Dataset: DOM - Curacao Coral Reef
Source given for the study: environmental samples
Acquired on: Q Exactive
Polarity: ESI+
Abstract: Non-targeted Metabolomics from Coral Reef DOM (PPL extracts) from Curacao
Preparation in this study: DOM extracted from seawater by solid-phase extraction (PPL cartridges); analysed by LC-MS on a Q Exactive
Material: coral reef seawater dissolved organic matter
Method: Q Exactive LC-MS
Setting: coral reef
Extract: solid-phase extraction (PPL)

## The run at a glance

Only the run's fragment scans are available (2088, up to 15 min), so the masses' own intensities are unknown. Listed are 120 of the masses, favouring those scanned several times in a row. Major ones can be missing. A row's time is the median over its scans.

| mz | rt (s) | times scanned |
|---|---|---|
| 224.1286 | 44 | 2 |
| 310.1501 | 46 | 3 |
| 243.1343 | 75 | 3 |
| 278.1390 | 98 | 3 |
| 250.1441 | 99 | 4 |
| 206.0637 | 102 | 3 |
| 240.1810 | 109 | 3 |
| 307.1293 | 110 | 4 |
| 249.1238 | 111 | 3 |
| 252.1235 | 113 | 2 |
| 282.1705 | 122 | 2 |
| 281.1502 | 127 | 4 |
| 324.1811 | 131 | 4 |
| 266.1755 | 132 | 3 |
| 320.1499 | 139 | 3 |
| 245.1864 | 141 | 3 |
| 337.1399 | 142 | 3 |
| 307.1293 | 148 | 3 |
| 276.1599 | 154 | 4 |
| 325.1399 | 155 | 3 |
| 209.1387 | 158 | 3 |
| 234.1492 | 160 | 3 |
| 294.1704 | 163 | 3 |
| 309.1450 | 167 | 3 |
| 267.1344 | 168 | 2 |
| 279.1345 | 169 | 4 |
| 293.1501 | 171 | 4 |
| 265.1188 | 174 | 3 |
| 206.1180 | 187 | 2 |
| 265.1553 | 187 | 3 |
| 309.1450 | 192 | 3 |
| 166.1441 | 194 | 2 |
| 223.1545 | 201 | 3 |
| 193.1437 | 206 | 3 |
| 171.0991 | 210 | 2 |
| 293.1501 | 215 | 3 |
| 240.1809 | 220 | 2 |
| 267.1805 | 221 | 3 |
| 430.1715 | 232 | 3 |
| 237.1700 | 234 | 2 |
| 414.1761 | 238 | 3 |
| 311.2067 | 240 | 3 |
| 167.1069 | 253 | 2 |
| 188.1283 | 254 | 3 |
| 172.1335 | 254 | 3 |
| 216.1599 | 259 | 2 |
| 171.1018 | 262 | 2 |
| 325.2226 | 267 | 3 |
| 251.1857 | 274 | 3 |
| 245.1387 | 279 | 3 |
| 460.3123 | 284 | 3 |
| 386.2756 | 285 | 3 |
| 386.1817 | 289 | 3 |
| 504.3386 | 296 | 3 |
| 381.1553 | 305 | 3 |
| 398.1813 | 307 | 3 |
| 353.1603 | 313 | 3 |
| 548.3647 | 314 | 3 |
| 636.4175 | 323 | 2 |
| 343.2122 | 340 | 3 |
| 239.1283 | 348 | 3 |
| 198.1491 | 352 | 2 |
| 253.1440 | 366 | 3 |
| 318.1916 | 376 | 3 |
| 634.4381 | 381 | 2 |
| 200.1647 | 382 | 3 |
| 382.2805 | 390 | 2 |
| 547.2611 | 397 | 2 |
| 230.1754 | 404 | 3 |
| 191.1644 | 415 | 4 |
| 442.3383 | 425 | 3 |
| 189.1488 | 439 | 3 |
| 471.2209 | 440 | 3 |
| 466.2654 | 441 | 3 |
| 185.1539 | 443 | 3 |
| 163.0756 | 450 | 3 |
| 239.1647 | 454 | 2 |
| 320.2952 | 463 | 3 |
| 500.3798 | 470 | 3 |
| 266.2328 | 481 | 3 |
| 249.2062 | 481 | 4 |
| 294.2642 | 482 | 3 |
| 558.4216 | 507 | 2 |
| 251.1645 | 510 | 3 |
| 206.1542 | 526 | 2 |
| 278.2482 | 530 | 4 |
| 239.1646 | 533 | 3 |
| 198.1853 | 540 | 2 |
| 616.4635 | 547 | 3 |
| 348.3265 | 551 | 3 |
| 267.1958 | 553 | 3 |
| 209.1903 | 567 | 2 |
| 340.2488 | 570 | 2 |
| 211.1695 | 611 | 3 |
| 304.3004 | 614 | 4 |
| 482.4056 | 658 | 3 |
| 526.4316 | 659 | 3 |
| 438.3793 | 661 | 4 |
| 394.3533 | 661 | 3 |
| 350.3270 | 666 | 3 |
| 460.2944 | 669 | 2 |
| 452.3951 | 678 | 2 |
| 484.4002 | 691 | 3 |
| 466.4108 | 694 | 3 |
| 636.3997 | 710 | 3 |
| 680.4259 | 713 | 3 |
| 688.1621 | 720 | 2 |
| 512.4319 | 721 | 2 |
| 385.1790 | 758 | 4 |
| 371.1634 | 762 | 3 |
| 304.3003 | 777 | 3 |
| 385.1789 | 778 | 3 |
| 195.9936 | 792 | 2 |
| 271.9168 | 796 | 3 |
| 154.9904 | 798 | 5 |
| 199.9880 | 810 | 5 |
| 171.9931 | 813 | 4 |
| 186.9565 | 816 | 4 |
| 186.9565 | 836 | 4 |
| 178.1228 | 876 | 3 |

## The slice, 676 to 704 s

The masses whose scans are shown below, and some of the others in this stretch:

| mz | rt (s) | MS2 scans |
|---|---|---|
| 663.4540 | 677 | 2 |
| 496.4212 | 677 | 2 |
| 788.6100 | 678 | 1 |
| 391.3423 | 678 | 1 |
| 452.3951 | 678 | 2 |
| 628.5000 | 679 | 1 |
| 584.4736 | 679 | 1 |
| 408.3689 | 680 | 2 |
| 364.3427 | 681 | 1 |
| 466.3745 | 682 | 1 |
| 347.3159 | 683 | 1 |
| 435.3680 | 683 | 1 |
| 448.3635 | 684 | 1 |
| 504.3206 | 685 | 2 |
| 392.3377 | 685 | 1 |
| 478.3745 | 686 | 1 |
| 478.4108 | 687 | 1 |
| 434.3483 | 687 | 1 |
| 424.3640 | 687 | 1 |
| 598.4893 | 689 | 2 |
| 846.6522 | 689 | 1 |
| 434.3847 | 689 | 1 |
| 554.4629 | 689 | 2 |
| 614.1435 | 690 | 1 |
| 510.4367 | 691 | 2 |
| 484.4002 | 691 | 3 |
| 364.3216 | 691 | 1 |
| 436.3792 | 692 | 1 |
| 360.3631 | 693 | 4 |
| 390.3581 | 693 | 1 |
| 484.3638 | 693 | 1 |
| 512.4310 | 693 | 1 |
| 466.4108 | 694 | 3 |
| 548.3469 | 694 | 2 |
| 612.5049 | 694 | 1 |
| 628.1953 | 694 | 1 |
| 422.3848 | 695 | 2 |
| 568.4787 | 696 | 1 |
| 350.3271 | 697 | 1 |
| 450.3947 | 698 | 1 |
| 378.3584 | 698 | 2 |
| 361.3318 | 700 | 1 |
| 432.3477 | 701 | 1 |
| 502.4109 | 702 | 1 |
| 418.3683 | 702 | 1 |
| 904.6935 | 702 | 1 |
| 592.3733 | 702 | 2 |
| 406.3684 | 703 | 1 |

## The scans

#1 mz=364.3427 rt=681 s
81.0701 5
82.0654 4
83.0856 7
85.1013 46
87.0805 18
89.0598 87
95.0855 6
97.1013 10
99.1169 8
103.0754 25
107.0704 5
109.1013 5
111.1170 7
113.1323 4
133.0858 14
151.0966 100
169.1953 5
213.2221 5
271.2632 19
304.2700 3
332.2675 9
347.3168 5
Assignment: Ion C20H46NO4+, likely [M+NH4]+ of C20H42O4; structure open. Class: Organooxygen compounds.
Candidates for C20H42O4 [M+NH4]+, with the chance of each: 2-[2-(2-tetradecoxyethoxy)ethoxy]ethanol, CCCCCCCCCCCCCCOCCOCCOCCO (10%); CCCCCCCCCCCCOCCOCC(C)OCC(C)O (in silico) (6%); none of these (84%)
Fragment ions: 81.0701 C6H9+; 83.0856 C6H11+; 85.1013 C6H13+; 87.0805 C5H11O+; 95.0855 C7H11+; 97.1013 C7H13+; 99.1169 C7H15+; 103.0754 C5H11O2+; 107.0704 C4H11O3+; 109.1013 C8H13+; 111.1170 C8H15+; 113.1323 C8H17+; 151.0966 C6H15O4+; 169.1953 C12H25+; 271.2632 C17H35O2+; 347.3168 C20H43O4+ (NH3 lost)

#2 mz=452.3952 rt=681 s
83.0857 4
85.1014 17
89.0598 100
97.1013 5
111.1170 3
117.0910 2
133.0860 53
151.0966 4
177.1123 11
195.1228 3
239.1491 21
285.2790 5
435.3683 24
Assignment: [M+NH4]+ of C24H50O6; probably CCCCCCCCCCCCCCOCCOCCOCCOCCOCCO or a near isomer. Class: Organooxygen compounds.
Fragment ions: 83.0857 C6H11+; 85.1014 C6H13+; 97.1013 C7H13+; 151.0966 C6H15O4+; 239.1491 C10H23O6+; 435.3683 C24H51O6+ (NH3 lost)

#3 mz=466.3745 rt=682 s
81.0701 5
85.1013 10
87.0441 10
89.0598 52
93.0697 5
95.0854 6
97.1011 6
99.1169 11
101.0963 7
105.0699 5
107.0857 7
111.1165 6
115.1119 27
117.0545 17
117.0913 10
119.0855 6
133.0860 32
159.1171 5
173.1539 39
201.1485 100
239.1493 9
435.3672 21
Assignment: Ion C24H52NO7+, likely [M+NH4]+ of C24H48O7; structure open.
Fragment ions: 81.0701 C6H9+; 85.1013 C6H13+; 87.0441 C4H7O2+; 93.0697 C7H9+; 95.0854 C7H11+; 97.1011 C7H13+; 99.1169 C7H15+; 101.0963 C6H13O+; 105.0699 C8H9+; 107.0857 C8H11+; 111.1165 C8H15+; 115.1119 C7H15O+; 117.0545 C5H9O3+; 117.0913 C6H13O2+; 119.0855 C9H11+; 159.1171 C12H15+; 173.1539 C10H21O2+; 201.1485 C11H21O3+; 239.1493 C10H23O6+

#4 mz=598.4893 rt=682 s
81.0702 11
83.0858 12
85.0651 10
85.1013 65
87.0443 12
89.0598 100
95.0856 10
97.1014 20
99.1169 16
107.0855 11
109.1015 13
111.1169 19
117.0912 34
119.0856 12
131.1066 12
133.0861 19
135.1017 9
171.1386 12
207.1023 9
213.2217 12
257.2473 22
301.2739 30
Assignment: Ion C31H68NO9+, likely [M+NH4]+ of C31H64O9; structure open. Class: Organooxygen compounds. A better scan would help confirm this.
Fragment ions: 81.0702 C6H9+; 83.0858 C6H11+; 85.0651 C5H9O+; 85.1013 C6H13+; 87.0443 C4H7O2+; 95.0856 C7H11+; 97.1014 C7H13+; 99.1169 C7H15+; 107.0855 C8H11+; 109.1015 C8H13+; 111.1169 C8H15+; 117.0912 C6H13O2+; 119.0856 C9H11+; 131.1066 C7H15O2+; 135.1017 C6H15O3+; 171.1386 C10H19O2+; 207.1023 C12H15O3+; 213.2217 C14H29O+; 257.2473 C16H33O2+; 301.2739 C18H37O3+

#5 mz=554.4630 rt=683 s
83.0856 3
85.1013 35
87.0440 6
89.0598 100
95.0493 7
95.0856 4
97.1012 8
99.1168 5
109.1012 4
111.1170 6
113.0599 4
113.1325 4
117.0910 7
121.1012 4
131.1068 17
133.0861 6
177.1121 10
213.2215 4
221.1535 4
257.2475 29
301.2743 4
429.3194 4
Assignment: Ion C29H64NO8+, likely [M+NH4]+ of C29H60O8; structure open. Class: Organooxygen compounds.
Fragment ions: 85.1013 C6H13+; 87.0440 C4H7O2+; 95.0493 C6H7O+; 97.1012 C7H13+; 99.1168 C7H15+; 111.1170 C8H15+; 113.0599 C6H9O2+; 117.0910 C6H13O2+; 131.1068 C7H15O2+; 257.2475 C16H33O2+

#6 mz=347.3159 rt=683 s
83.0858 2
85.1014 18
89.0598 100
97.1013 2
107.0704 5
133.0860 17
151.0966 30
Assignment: Appears at about the same time as scan 1, and the two masses fit one molecule, C20H42O4, as [M+NH4]+ there and [M+H]+ here. [M+H]+ of C20H42O4; probably 2-[2-(2-tetradecoxyethoxy)ethoxy]ethanol, CCCCCCCCCCCCCCOCCOCCOCCO or a near isomer. Class: Organooxygen compounds.
Fragment ions: 85.1014 C6H13+; 107.0704 C4H11O3+; 151.0966 C6H15O4+

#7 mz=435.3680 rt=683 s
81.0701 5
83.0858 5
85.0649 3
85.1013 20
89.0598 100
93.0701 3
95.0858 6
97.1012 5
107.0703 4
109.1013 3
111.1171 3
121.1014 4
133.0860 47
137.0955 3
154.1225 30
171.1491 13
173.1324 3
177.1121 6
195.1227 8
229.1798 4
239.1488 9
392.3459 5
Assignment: Elutes with scan 2, and the two masses fit one molecule, C24H50O6, as [M+NH4]+ there and [M+H]+ here. Tentatively CCCCCCCCCCCCCCOCCOCCOCCOCCOCCO or a related isomer (C24H50O6, [M+H]+). Class: Organooxygen compounds.
Fragment ions: 81.0701 C6H9+; 83.0858 C6H11+; 85.1013 C6H13+; 95.0858 C7H11+; 97.1012 C7H13+; 107.0703 C4H11O3+; 195.1227 C8H19O5+; 239.1488 C10H23O6+

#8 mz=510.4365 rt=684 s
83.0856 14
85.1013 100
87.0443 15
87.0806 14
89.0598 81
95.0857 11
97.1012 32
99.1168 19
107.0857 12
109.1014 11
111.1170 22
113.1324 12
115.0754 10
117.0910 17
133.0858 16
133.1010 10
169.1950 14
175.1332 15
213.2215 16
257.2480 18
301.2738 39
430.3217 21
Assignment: Tentatively CCCCCCCCCCCCCCCOCCOCCOCCOCCOCCOCCO or a related isomer (C27H56O7, [M+NH4]+). Class: Organooxygen compounds.
Fragment ions: 83.0856 C6H11+; 85.1013 C6H13+; 87.0443 C4H7O2+; 87.0806 C5H11O+; 95.0857 C7H11+; 97.1012 C7H13+; 99.1168 C7H15+; 107.0857 C8H11+; 109.1014 C8H13+; 111.1170 C8H15+; 113.1324 C8H17+; 115.0754 C6H11O2+; 117.0910 C6H13O2+; 133.1010 C10H13+; 169.1950 C12H25+; 175.1332 C9H19O3+; 213.2215 C14H29O+; 257.2480 C16H33O2+

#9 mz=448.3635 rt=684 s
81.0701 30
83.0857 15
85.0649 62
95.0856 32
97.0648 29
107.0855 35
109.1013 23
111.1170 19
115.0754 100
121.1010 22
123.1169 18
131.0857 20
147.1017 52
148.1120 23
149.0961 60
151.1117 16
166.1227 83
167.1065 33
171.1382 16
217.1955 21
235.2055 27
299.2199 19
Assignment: Best ion formula, uncertain: C24H50NO6+. A better scan would help confirm this.
Fragment ions: 81.0701 C6H9+; 83.0857 C6H11+; 85.0649 C5H9O+; 95.0856 C7H11+; 97.0648 C6H9O+; 107.0855 C8H11+; 109.1013 C8H13+; 111.1170 C8H15+; 115.0754 C6H11O2+; 121.1010 C9H13+; 123.1169 C9H15+; 131.0857 C10H11+; 147.1017 C7H15O3+; 149.0961 C10H13O+; 151.1117 C10H15O+; 166.1227 C10H16NO+; 167.1065 C10H15O2+; 171.1382 C10H19O2+; 217.1955 C16H25+; 235.2055 C16H27O+

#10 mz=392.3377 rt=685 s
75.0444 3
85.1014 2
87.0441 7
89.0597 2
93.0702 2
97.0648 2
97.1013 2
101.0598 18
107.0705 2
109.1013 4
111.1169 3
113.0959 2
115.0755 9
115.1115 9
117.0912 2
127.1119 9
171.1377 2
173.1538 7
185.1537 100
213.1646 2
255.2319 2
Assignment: Best ion formula, uncertain: C21H46NO5+. A better scan would help confirm this.
Fragment ions: 87.0441 C4H7O2+; 101.0598 C5H9O2+; 109.1013 C8H13+; 115.0755 C6H11O2+; 115.1115 C7H15O+; 127.1119 C8H15O+; 173.1538 C10H21O2+; 185.1537 C11H21O2+

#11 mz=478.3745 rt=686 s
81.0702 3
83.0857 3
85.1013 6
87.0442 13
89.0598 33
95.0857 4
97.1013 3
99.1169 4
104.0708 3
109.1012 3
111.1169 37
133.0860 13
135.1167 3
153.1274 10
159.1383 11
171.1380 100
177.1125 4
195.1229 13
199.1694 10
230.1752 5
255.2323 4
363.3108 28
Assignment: Ion C25H52NO7+, likely [M+NH4]+ of C25H48O7; structure open. A better scan would help confirm this.
Fragment ions: 85.1013 C6H13+; 87.0442 C4H7O2+; 95.0857 C7H11+; 111.1169 C8H15+; 153.1274 C10H17O+; 159.1383 C9H19O2+; 171.1380 C10H19O2+; 195.1229 C8H19O5+; 199.1694 C12H23O2+; 230.1752 C12H24NO3+; 363.3108 C20H43O5+

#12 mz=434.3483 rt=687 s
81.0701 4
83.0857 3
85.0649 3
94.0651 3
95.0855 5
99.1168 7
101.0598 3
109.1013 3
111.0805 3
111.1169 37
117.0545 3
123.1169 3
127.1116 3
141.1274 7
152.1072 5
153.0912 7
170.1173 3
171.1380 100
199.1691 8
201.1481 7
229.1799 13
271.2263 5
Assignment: Ion C23H48NO6+, likely [M+NH4]+ of C23H44O6; structure open.
Fragment ions: 95.0855 C7H11+; 99.1168 C7H15+; 111.1169 C8H15+; 141.1274 C9H17O+; 152.1072 C9H14NO+; 153.0912 C9H13O2+; 171.1380 C10H19O2+; 199.1691 C12H23O2+; 201.1481 C11H21O3+; 229.1799 C13H25O3+; 271.2263 C16H31O3+

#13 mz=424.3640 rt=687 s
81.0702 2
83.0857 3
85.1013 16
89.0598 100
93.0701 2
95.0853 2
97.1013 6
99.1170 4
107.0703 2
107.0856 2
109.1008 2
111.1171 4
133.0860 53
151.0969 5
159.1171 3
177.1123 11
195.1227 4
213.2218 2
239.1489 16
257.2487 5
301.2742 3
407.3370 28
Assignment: [M+NH4]+ of C22H46O6; probably Laureth-5, CCCCCCCCCCCCOCCOCCOCCOCCOCCO or a near isomer. Class: Organooxygen compounds.
Fragment ions: 85.1013 C6H13+; 97.1013 C7H13+; 151.0969 C6H15O4+; 239.1489 C10H23O6+; 407.3370 C22H47O6+ (NH3 lost)

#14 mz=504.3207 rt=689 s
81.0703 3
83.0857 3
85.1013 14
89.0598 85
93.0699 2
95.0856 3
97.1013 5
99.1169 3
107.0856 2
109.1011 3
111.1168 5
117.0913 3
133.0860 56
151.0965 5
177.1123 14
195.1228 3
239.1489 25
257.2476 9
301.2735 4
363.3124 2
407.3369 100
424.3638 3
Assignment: [M+NH4]+ of C22H46O9S; probably C12-alkyl-5-ethoxy-sulfate, CCCCCCCCCCCCOCCOCCOCCOCCOCCOS(=O)(=O)O or a near isomer. Class: Organic sulfuric acids and derivatives.
Fragment ions: 85.1013 C6H13+; 89.0598 C4H9O2+; 97.1013 C7H13+; 111.1168 C8H15+; 133.0860 C6H13O3+; 151.0965 C6H15O4+; 177.1123 C8H17O4+; 239.1489 C10H23O6+; 257.2476 C16H33O2+; 407.3369 C22H47O6+ (H3NO3S lost)

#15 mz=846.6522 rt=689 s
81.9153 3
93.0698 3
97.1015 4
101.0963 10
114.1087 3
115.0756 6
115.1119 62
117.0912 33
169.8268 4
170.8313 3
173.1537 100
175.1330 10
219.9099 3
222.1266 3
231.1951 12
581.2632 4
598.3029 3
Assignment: Ion C43H92NO14+, likely [M+NH4]+ of C43H88O14; structure open. Class: Organooxygen compounds.
Candidates for C43H88O14 [M+NH4]+, with the chance of each: CCCCOCC(C)OCC(C)OCC(C)OCC(C)OCC(C)OCC(C)OCC(C)OCC(C)OCC(C)OCC(C)OCC(C)OCC(C)OCC(C)O (in silico) (17%); CCCCOC(C)COC(C)COC(C)COC(C)COC(C)COC(C)COC(C)COC(C)COC(C)COC(C)COC(C)COC(C)COC(C)CO (9%); none of these (74%)
Fragment ions: 97.1015 C7H13+; 101.0963 C6H13O+; 115.0756 C6H11O2+; 115.1119 C7H15O+; 117.0912 C6H13O2+; 173.1537 C10H21O2+; 175.1330 C9H19O3+; 231.1951 C13H27O3+

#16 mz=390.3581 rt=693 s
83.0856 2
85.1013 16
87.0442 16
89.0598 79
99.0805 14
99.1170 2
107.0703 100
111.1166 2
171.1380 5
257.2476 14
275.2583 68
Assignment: Ion C22H48NO4+, likely [M+NH4]+ of C22H44O4; structure open.
Fragment ions: 85.1013 C6H13+; 87.0442 C4H7O2+; 99.0805 C6H11O+; 107.0703 C4H11O3+; 171.1380 C10H19O2+; 257.2476 C16H33O2+; 275.2583 C16H35O3+

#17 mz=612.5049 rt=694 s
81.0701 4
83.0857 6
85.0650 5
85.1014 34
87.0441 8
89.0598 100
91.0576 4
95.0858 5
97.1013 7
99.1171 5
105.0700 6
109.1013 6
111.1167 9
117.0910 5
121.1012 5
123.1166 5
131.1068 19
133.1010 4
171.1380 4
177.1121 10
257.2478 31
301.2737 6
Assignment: Tentatively CCCCCCCCCCCCCCCCOCCOCCOCCOCCOCCOCCOCCOCCO or a related isomer (C32H66O9, [M+NH4]+). Class: Organooxygen compounds.
Fragment ions: 83.0857 C6H11+; 85.0650 C5H9O+; 85.1014 C6H13+; 87.0441 C4H7O2+; 95.0858 C7H11+; 97.1013 C7H13+; 99.1171 C7H15+; 105.0700 C8H9+; 109.1013 C8H13+; 111.1167 C8H15+; 117.0910 C6H13O2+; 121.1012 C9H13+; 123.1166 C9H15+; 131.1068 C7H15O2+; 133.1010 C10H13+; 171.1380 C10H19O2+; 257.2478 C16H33O2+; 301.2737 C18H37O3+

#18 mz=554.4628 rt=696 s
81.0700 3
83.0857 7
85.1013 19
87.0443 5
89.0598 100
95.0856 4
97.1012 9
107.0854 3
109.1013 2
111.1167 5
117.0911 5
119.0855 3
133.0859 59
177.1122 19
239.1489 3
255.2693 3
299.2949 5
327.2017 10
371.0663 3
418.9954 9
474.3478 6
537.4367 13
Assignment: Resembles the [M+NH4]+ spectrum of Polidocanol (CCCCCCCCCCCCOCCOCCOCCOCCOCCOCCOCCOCCOCCO, m/z 600.4681); the precursor differs by -CH2O2. (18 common, 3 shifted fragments) So [M+NH4]+ of C29H60O8. The formula is firmer than the structure.
Fragment ions: 83.0857 C6H11+; 85.1013 C6H13+; 87.0443 C4H7O2+; 97.1012 C7H13+; 111.1167 C8H15+; 117.0911 C6H13O2+; 239.1489 C10H23O6+; 255.2693 C17H35O+; 327.2017 C14H31O8+; 537.4367 C29H61O8+ (NH3 lost)

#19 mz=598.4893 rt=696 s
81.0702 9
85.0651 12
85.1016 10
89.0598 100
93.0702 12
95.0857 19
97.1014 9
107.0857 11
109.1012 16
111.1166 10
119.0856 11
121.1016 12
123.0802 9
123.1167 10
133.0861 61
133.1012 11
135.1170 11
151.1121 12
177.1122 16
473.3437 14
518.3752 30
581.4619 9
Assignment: Ion C31H68NO9+, likely [M+NH4]+ of C31H64O9; structure open. Class: Organooxygen compounds.
Candidates for C31H64O9 [M+NH4]+, with the chance of each: CCCCCCCCCCCCCCCOCCOCCOCCOCCOCCOCCOCCOCCO (35%); none of these (65%)
Fragment ions: 81.0702 C6H9+; 85.0651 C5H9O+; 85.1016 C6H13+; 93.0702 C7H9+; 95.0857 C7H11+; 97.1014 C7H13+; 107.0857 C8H11+; 109.1012 C8H13+; 111.1166 C8H15+; 119.0856 C9H11+; 121.1016 C9H13+; 123.0802 C8H11O+; 123.1167 C9H15+; 133.1012 C10H13+; 135.1170 C10H15+; 151.1121 C10H15O+; 581.4619 C31H65O9+ (NH3 lost)

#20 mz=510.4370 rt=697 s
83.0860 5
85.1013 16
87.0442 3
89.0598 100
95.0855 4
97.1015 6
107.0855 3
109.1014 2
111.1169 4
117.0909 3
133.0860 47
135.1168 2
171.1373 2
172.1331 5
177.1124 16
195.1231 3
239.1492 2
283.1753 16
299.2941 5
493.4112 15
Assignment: Ion C27H60NO7+, likely [M+NH4]+ of C27H56O7; structure open. Class: Organooxygen compounds.
Candidates for C27H56O7 [M+NH4]+, with the chance of each: CCCCCCCCCCCCCCCOCCOCCOCCOCCOCCOCCO (50%); none of these (50%)
Fragment ions: 83.0860 C6H11+; 85.1013 C6H13+; 95.0855 C7H11+; 97.1015 C7H13+; 172.1331 C9H18NO2+; 283.1753 C12H27O7+; 493.4112 C27H57O7+ (NH3 lost)

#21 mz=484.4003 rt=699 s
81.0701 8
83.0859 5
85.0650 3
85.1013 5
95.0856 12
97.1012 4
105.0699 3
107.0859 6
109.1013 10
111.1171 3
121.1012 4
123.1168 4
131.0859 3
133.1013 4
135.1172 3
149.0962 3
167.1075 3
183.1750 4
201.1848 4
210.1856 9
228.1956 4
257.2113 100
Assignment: Ion formula C28H54NO5+; adduct and structure open. Class: Glycerolipids.
Fragment ions: 81.0701 C6H9+; 83.0859 C6H11+; 85.1013 C6H13+; 95.0856 C7H11+; 107.0859 C8H11+; 109.1013 C8H13+; 123.1168 C9H15+; 133.1013 C10H13+; 183.1750 C12H23O+; 210.1856 C13H24NO+; 228.1956 C13H26NO2+; 257.2113 C15H29O3+

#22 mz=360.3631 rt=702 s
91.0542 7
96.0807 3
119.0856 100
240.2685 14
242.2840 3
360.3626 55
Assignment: Ion formula C25H46N+; adduct and structure open. Class: Benzene and substituted derivatives.
Fragment ions: 91.0542 C7H7+; 119.0856 C9H11+; 240.2685 C16H34N+; 360.3626 C25H46N+ (precursor)

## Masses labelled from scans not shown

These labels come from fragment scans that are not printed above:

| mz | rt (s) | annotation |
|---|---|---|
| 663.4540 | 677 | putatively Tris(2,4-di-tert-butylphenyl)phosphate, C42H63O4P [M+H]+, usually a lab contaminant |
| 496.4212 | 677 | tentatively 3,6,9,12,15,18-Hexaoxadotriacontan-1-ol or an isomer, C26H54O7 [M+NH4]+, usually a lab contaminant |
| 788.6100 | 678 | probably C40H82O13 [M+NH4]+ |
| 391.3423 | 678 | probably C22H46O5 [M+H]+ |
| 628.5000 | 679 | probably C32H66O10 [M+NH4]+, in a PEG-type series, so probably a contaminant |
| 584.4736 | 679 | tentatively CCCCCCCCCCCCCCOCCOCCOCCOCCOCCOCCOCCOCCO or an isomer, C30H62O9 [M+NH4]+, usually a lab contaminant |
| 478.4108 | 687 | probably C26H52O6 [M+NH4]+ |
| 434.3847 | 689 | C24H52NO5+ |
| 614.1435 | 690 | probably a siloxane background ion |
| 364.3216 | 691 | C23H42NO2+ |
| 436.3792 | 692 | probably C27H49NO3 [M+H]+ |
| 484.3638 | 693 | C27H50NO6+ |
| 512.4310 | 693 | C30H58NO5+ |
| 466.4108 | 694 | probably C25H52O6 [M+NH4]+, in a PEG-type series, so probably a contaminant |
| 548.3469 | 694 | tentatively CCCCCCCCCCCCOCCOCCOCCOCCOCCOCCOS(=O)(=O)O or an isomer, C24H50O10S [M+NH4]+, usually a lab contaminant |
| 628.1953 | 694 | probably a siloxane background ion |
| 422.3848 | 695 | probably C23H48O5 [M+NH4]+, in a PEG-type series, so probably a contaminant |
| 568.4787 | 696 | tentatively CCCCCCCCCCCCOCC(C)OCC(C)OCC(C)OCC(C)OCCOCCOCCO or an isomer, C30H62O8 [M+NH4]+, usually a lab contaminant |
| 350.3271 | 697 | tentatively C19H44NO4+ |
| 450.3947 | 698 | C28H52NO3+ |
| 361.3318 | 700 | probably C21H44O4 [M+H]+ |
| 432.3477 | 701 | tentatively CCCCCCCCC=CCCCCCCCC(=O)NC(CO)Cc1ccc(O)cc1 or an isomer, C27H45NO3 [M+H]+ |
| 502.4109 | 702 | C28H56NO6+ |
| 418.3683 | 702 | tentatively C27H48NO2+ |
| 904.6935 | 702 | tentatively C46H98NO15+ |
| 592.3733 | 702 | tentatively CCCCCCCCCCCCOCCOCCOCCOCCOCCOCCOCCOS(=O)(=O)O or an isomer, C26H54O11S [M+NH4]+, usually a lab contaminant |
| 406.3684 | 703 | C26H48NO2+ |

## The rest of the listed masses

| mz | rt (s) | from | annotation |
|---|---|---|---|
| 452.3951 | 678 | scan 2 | likely CCCCCCCCCCCCCCOCCOCCOCCOCCOCCO or an isomer, C24H50O6 [M+NH4]+, usually a lab contaminant |
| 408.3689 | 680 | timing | probably [M+NH4]+ of the molecule that gives 391.3423 (C22H46O5) |
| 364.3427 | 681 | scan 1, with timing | probably [M+NH4]+ of the molecule that gives 347.3159 (likely 2-[2-(2-tetradecoxyethoxy)ethoxy]ethanol or an isomer), usually a lab contaminant |
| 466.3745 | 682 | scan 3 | probably C24H48O7 [M+NH4]+ |
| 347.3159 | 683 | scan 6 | likely 2-[2-(2-tetradecoxyethoxy)ethoxy]ethanol or an isomer, C20H42O4 [M+H]+, usually a lab contaminant |
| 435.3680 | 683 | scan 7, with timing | probably [M+H]+ of the molecule that gives 452.3951 (likely CCCCCCCCCCCCCCOCCOCCOCCOCCOCCO or an isomer), usually a lab contaminant |
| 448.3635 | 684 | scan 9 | tentatively C24H50NO6+ |
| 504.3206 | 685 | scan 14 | likely C12-alkyl-5-ethoxy-sulfate or an isomer, C22H46O9S [M+NH4]+, usually a lab contaminant |
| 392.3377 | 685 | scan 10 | tentatively C21H46NO5+ |
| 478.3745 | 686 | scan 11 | probably C25H48O7 [M+NH4]+ |
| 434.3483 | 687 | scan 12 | probably C23H44O6 [M+NH4]+ |
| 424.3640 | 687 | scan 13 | likely Laureth-5 or an isomer, C22H46O6 [M+NH4]+, usually a lab contaminant |
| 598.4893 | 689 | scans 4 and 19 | probably C31H64O9 [M+NH4]+, in a PEG-type series, so probably a contaminant |
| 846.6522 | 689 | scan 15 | probably C43H88O14 [M+NH4]+ |
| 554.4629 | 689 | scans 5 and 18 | probably C29H60O8 [M+NH4]+, in a PEG-type series, so probably a contaminant |
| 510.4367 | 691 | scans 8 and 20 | tentatively CCCCCCCCCCCCCCCOCCOCCOCCOCCOCCOCCO or an isomer, C27H56O7 [M+NH4]+, usually a lab contaminant |
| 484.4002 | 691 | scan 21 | C28H54NO5+ |
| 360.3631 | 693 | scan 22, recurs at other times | C25H46N+ (perhaps background, or a peak's tail) |
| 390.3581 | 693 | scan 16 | probably C22H44O4 [M+NH4]+ |
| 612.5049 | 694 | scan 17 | tentatively CCCCCCCCCCCCCCCCOCCOCCOCCOCCOCCOCCOCCOCCO or an isomer, C32H66O9 [M+NH4]+, usually a lab contaminant |
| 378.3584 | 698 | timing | probably [M+NH4]+ of the molecule that gives 361.3318 (C21H44O4) |

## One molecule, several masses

- At 678 s, 2 masses probably come from one molecule, C22H46O5: 391.3423 [M+H]+ and 408.3689 [M+NH4]+.
- At 678 s, 2 masses probably come from one molecule, likely CCCCCCCCCCCCCCOCCOCCOCCOCCOCCO or an isomer (C24H50O6), usually a lab contaminant: 452.3951 [M+NH4]+ and 435.3680 [M+H]+.
- At 683 s, 2 masses probably come from one molecule, likely 2-[2-(2-tetradecoxyethoxy)ethoxy]ethanol or an isomer (C20H42O4), usually a lab contaminant: 347.3159 [M+H]+ and 364.3427 [M+NH4]+.
- At 700 s, 2 masses probably come from one molecule, C21H44O4: 361.3318 [M+H]+ and 378.3584 [M+NH4]+.